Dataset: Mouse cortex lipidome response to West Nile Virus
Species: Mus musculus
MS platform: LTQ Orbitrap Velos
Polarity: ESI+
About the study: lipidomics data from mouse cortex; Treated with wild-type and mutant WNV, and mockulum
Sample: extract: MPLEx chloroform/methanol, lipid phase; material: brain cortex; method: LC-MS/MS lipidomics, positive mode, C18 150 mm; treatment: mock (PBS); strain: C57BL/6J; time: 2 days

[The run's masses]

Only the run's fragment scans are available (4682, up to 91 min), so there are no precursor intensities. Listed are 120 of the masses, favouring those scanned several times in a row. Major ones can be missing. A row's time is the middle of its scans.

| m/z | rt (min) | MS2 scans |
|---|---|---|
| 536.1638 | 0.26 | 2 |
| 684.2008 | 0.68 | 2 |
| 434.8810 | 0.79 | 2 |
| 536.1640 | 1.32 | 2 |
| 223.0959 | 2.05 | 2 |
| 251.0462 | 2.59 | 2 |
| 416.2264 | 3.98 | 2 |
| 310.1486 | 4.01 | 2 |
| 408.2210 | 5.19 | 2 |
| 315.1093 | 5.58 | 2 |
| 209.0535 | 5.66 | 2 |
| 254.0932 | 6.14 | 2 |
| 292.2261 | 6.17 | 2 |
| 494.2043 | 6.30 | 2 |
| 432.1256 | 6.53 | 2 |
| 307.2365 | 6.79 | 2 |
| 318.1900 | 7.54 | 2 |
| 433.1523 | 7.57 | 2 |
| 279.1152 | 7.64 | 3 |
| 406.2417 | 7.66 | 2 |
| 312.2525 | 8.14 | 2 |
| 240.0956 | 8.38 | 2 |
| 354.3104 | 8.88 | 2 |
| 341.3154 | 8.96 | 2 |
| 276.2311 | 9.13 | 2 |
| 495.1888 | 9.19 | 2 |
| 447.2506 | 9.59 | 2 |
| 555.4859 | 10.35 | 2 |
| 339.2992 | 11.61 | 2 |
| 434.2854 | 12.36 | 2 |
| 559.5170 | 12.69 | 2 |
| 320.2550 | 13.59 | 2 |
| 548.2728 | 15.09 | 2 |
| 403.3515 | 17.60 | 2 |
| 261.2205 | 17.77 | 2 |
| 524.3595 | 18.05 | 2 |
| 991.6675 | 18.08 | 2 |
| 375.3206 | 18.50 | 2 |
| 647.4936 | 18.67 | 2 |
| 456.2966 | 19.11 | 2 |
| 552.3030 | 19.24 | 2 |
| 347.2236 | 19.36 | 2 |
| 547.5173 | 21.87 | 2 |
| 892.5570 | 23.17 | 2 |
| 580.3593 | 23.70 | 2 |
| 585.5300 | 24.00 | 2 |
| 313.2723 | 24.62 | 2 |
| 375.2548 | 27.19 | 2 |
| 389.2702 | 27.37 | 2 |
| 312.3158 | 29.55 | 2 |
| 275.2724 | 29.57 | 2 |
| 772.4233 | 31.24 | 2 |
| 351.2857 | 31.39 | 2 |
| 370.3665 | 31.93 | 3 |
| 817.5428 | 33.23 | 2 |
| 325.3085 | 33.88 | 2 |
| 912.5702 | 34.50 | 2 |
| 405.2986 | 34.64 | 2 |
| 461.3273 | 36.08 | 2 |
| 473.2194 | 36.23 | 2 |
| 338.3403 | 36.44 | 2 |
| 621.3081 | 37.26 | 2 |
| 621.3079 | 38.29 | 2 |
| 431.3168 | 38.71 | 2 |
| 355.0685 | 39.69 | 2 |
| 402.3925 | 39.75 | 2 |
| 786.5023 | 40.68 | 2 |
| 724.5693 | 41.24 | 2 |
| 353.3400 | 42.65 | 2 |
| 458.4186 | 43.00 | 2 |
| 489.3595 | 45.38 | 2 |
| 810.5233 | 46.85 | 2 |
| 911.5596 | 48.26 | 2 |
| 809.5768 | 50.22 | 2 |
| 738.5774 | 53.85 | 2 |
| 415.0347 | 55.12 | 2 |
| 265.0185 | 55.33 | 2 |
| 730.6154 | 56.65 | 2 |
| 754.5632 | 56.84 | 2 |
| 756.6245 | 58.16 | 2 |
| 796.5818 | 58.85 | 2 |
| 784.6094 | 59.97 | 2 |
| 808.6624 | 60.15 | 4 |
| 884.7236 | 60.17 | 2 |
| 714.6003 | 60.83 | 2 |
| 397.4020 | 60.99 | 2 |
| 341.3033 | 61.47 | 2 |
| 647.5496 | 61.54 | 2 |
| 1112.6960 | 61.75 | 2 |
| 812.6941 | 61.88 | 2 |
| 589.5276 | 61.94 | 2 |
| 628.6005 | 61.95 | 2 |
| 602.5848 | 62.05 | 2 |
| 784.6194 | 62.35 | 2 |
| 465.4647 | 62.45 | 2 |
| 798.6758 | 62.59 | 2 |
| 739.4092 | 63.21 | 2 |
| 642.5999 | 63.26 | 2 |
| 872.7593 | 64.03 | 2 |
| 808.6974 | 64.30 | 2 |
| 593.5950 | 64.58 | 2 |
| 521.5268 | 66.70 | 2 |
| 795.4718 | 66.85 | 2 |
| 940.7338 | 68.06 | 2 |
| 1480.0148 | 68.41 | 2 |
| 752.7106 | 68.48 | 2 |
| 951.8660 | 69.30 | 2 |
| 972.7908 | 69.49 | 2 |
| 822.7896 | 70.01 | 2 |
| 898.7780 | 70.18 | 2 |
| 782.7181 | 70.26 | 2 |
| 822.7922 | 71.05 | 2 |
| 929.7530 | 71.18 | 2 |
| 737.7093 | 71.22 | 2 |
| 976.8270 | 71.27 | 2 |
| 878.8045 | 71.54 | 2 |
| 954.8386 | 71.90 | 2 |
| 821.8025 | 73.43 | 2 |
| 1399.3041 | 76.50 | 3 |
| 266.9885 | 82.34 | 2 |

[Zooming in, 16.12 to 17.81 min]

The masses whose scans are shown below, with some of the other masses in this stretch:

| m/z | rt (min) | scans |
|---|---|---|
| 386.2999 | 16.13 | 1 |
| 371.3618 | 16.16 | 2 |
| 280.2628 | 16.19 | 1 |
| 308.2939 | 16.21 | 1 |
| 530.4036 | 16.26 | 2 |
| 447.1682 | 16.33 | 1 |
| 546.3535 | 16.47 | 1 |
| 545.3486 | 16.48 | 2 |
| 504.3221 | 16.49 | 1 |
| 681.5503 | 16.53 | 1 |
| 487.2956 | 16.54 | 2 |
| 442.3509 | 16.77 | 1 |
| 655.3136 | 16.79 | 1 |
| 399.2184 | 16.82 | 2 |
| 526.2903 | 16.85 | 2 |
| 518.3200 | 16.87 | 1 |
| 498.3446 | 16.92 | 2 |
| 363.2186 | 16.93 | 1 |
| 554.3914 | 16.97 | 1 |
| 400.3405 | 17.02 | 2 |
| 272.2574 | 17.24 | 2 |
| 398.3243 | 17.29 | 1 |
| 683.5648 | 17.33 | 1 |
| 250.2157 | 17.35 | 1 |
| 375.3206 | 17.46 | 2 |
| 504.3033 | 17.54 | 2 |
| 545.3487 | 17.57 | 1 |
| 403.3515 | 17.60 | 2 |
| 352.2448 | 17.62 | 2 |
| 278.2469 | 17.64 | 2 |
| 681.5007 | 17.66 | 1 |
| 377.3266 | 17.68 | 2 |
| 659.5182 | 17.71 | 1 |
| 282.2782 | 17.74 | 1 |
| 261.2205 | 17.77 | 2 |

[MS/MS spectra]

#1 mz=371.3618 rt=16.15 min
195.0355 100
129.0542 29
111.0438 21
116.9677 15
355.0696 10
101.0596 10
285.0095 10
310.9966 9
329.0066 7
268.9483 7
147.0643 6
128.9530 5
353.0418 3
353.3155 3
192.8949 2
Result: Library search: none. No formula scored well. Small ions: 129.0542 C6H9O3+, 111.0438 C6H7O2+, 101.0596 C5H9O2+.

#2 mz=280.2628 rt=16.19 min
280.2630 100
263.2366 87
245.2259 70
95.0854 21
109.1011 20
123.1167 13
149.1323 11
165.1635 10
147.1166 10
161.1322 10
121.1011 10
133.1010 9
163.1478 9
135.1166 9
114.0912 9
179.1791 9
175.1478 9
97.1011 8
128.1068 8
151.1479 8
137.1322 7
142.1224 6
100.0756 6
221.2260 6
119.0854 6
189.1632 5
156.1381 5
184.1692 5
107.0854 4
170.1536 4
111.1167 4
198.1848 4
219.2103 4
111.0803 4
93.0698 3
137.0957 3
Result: A weak lead: FA 18:2 amide, C18H33NO, [M+H]+. Confidence 0.64.
Peak formulas, by exact mass:
  95.0854 C7H11+
  97.1011 C7H13+
  100.0756 C5H10NO+
  107.0854 C8H11+
  109.1011 C8H13+
  111.0803 C7H11O+
  111.1167 C8H15+
  114.0912 C6H12NO+
  119.0854 C9H11+
  121.1011 C9H13+
  123.1167 C9H15+
  128.1068 C7H14NO+
  133.1010 C10H13+
  135.1166 C10H15+
  137.1322 C10H17+
  142.1224 C8H16NO+
  147.1166 C11H15+
  149.1323 C11H17+
  151.1479 C11H19+
  156.1381 C9H18NO+
  163.1478 C12H19+
  165.1635 C12H21+
  170.1536 C10H20NO+
  179.1791 C13H23+
  184.1692 C11H22NO+ loss of C7H12
  198.1848 C12H24NO+ loss of C6H10
  219.2103 C16H27+ loss of C2H7NO
  221.2260 C16H29+ loss of C2H5NO
  245.2259 C18H29+ loss of H2O + NH3
  263.2366 C18H31O+ loss of NH3
  280.2630 C18H34NO+ precursor

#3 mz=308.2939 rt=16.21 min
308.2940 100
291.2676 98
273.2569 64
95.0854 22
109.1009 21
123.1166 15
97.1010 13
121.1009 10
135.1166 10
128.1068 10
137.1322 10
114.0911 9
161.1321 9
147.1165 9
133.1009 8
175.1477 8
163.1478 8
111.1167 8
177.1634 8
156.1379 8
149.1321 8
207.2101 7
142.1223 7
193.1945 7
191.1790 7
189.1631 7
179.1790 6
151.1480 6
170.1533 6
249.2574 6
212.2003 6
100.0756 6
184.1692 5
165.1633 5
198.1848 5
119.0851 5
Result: Probably FA 20:2 amide, C20H37NO, as [M+H]+. Confidence 0.88.
Peak formulas, by exact mass:
  95.0854 C7H11+
  97.1010 C7H13+
  100.0756 C5H10NO+
  109.1009 C8H13+
  111.1167 C8H15+
  114.0911 C6H12NO+
  119.0851 C9H11+
  121.1009 C9H13+
  123.1166 C9H15+
  128.1068 C7H14NO+
  133.1009 C10H13+
  135.1166 C10H15+
  137.1322 C10H17+
  142.1223 C8H16NO+
  147.1165 C11H15+
  149.1321 C11H17+
  151.1480 C11H19+
  156.1379 C9H18NO+
  161.1321 C12H17+
  163.1478 C12H19+
  165.1633 C12H21+
  170.1533 C10H20NO+
  177.1634 C13H21+
  179.1790 C13H23+
  184.1692 C11H22NO+
  191.1790 C14H23+
  193.1945 C14H25+
  198.1848 C12H24NO+
  207.2101 C15H27+
  212.2003 C13H26NO+ loss of C7H12
  249.2574 C18H33+ loss of C2H5NO
  273.2569 C20H33+ loss of H2O + NH3
  291.2676 C20H35O+ loss of NH3
  308.2940 C20H38NO+ precursor

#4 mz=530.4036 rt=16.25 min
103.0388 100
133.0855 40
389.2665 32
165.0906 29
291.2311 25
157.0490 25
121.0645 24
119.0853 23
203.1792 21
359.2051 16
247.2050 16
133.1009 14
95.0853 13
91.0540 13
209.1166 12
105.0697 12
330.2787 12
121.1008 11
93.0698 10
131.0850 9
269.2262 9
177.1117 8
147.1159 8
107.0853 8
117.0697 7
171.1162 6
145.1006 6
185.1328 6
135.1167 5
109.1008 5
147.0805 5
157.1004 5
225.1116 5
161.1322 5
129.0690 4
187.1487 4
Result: Ion C29H56NO7+, likely [M+NH4]+ of C29H52O7; structure open. Confidence 0.71.
Peak formulas, by exact mass:
  91.0540 C7H7+
  93.0698 C7H9+
  95.0853 C7H11+
  103.0388 C4H7O3+
  105.0697 C8H9+
  107.0853 C8H11+
  109.1008 C8H13+
  117.0697 C9H9+
  119.0853 C9H11+
  121.0645 C8H9O+
  121.1008 C9H13+
  129.0690 C10H9+
  131.0850 C10H11+
  133.1009 C10H13+
  135.1167 C10H15+
  145.1006 C11H13+
  147.0805 C10H11O+
  147.1159 C11H15+
  157.0490 C7H9O4+
  157.1004 C12H13+
  161.1322 C12H17+
  165.0906 C10H13O2+
  171.1162 C13H15+
  185.1328 C14H17+
  187.1487 C14H19+
  203.1792 C15H23+
  209.1166 C12H17O3+
  225.1116 C12H17O4+
  247.2050 C17H27O+
  269.2262 C20H29+
  291.2311 C19H31O2+
  359.2051 C18H31O7+
Chance of each structure for C29H52O7 [M+NH4]+:
  CCCCCCCCCc1ccc(OCCOCCOCCOCCOCCOCCOCC)cc1: 0.07
  CCCCCCCCCCCc1ccc(OCCOCCOCCOCCOCCOCCO)cc1 (in silico): 0.03
  CC(C)OCCOCCOCCOCCOCCOCCOc1ccc(C(C)(C)CC(C)(C)C)cc1 (in silico): 0.03
  other: 0.87

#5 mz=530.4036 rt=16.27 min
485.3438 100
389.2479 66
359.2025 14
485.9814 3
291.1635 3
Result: Best ion formula, uncertain: C29H56NO7+. A better scan would help confirm this.

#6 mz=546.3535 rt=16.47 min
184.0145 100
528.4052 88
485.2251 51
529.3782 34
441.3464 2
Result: Ion formula C28H53NO7P+; adduct and structure open. A better scan would help confirm this. Some main peaks are unassigned, so the spectrum may be mixed.

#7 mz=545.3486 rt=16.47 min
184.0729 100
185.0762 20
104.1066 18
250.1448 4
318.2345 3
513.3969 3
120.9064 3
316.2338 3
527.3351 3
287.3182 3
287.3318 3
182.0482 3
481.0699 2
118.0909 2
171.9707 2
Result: Best ion formula, uncertain: C31H50N2O4P+. Another ion of the same compound would help confirm this. Confidence 0.53.
Peak formulas, by exact mass:
  104.1066 C5H14NO+
  184.0729 C5H15NO4P+

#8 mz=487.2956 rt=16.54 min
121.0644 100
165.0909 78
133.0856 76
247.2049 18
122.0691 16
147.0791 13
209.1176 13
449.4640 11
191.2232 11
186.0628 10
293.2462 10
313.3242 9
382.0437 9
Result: Best ion formula, uncertain: C29H44O4P+. Another ion of the same compound would help confirm this.

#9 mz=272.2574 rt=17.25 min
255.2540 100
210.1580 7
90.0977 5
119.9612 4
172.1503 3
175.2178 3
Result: Ion formula C16H34NO2+; adduct and structure open.

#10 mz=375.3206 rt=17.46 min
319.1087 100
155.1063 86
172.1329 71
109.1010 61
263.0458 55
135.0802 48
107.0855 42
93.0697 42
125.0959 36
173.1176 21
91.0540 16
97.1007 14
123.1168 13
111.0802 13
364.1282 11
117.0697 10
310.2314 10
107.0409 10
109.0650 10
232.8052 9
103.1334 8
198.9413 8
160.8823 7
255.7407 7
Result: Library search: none. No formula scored well. Small ions: 173.1176 C9H17O3+, 172.1329 C9H18NO2+, 155.1063 C9H15O2+, 135.0802 C9H11O+, 125.0959 C8H13O+, 123.1168 C9H15+, 117.0697 C9H9+, 111.0802 C7H11O+, 109.1010 C8H13+, 109.0650 C7H9O+, 107.0855 C8H11+, 97.1007 C7H13+, 93.0697 C7H9+, 91.0540 C7H7+.

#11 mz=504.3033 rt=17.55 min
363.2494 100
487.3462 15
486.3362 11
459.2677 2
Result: Best ion formula, uncertain: C23H48NNaO7P+. A better scan would help confirm this. Confidence 0.75.

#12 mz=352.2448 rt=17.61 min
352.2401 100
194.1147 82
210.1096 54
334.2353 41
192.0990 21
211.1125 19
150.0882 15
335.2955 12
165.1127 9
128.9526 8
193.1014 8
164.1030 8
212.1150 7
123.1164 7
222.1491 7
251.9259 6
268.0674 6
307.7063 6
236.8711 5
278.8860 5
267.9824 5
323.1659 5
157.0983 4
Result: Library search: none. Ranked ion formulas (unconfirmed): C18H35NNaO4+, score 0.11. Neutral losses: H2O to 334.2353. Small ions: 123.1164 C9H15+.

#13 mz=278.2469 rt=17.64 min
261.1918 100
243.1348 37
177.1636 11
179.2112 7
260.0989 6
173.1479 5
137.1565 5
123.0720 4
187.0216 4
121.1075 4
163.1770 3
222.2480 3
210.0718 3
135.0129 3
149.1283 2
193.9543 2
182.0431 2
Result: Ion formula C18H32NO+; adduct and structure open. A better scan would help confirm this. Some main peaks are unassigned, so the spectrum may be mixed.

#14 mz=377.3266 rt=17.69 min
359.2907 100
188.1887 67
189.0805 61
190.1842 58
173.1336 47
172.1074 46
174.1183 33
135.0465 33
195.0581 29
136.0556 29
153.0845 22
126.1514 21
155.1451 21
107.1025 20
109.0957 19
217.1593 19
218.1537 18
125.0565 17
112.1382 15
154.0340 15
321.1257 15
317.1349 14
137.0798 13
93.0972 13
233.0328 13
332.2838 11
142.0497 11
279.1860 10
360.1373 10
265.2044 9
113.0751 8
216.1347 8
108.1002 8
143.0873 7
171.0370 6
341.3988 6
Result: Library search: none. No formula scored well. Small ions: 172.1074 C7H14N3O2+, 142.0497 C6H8NO3+.

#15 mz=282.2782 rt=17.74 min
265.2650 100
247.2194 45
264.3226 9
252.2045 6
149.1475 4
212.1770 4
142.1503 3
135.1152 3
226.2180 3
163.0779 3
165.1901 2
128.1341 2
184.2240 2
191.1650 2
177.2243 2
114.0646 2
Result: Ion formula C18H36NO+; adduct and structure open. A better scan would help confirm this. Some main peaks are unassigned, so the spectrum may be mixed.

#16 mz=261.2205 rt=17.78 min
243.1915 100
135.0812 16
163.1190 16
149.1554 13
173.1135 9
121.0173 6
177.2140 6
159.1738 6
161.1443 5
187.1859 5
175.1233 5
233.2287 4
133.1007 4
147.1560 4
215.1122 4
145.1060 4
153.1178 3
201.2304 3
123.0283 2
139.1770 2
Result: Ion formula C18H29O+; adduct and structure open. A better scan would help confirm this. Some main peaks are unassigned, so the spectrum may be mixed.

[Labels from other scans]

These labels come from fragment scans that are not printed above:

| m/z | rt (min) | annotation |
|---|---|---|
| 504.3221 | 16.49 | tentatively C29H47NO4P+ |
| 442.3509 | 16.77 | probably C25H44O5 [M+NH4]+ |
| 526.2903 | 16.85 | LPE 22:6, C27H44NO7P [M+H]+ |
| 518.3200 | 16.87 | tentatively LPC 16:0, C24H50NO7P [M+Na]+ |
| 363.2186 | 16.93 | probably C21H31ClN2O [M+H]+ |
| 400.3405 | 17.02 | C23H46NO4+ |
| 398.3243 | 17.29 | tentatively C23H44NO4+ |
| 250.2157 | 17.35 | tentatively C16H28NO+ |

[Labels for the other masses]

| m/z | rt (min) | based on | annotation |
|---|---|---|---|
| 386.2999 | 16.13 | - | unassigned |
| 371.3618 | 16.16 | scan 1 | unassigned |
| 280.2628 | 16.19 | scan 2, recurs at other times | tentatively FA 18:2 amide, C18H33NO [M+H]+ (perhaps background, or a peak's tail) |
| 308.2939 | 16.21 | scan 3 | likely FA 20:2 amide, C20H37NO [M+H]+ |
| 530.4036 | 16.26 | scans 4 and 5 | probably C29H52O7 [M+NH4]+ |
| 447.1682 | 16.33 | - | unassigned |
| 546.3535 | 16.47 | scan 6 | probably C28H53NO7P+ (the spectrum may be mixed) |
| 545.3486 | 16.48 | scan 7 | tentatively C31H50N2O4P+ |
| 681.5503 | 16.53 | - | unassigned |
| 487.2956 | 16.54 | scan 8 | tentatively C29H44O4P+ |
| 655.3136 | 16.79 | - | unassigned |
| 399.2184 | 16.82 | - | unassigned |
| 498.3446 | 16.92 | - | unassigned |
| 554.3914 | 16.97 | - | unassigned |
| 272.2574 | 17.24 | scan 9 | probably C16H34NO2+ |
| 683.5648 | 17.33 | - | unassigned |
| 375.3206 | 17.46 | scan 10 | unassigned |
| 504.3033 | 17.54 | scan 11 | tentatively C23H48NNaO7P+ |
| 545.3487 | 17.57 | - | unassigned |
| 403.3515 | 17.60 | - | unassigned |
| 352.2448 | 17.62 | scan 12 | unassigned |
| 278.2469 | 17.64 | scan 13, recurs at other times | probably C18H32NO+ (the spectrum may be mixed) (perhaps background, or a peak's tail) |
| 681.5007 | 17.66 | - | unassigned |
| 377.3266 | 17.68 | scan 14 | unassigned |
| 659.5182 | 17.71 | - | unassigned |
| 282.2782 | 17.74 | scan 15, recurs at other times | probably C18H36NO+ (the spectrum may be mixed) (perhaps background, or a peak's tail) |
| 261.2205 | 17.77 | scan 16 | probably C18H29O+ (the spectrum may be mixed) |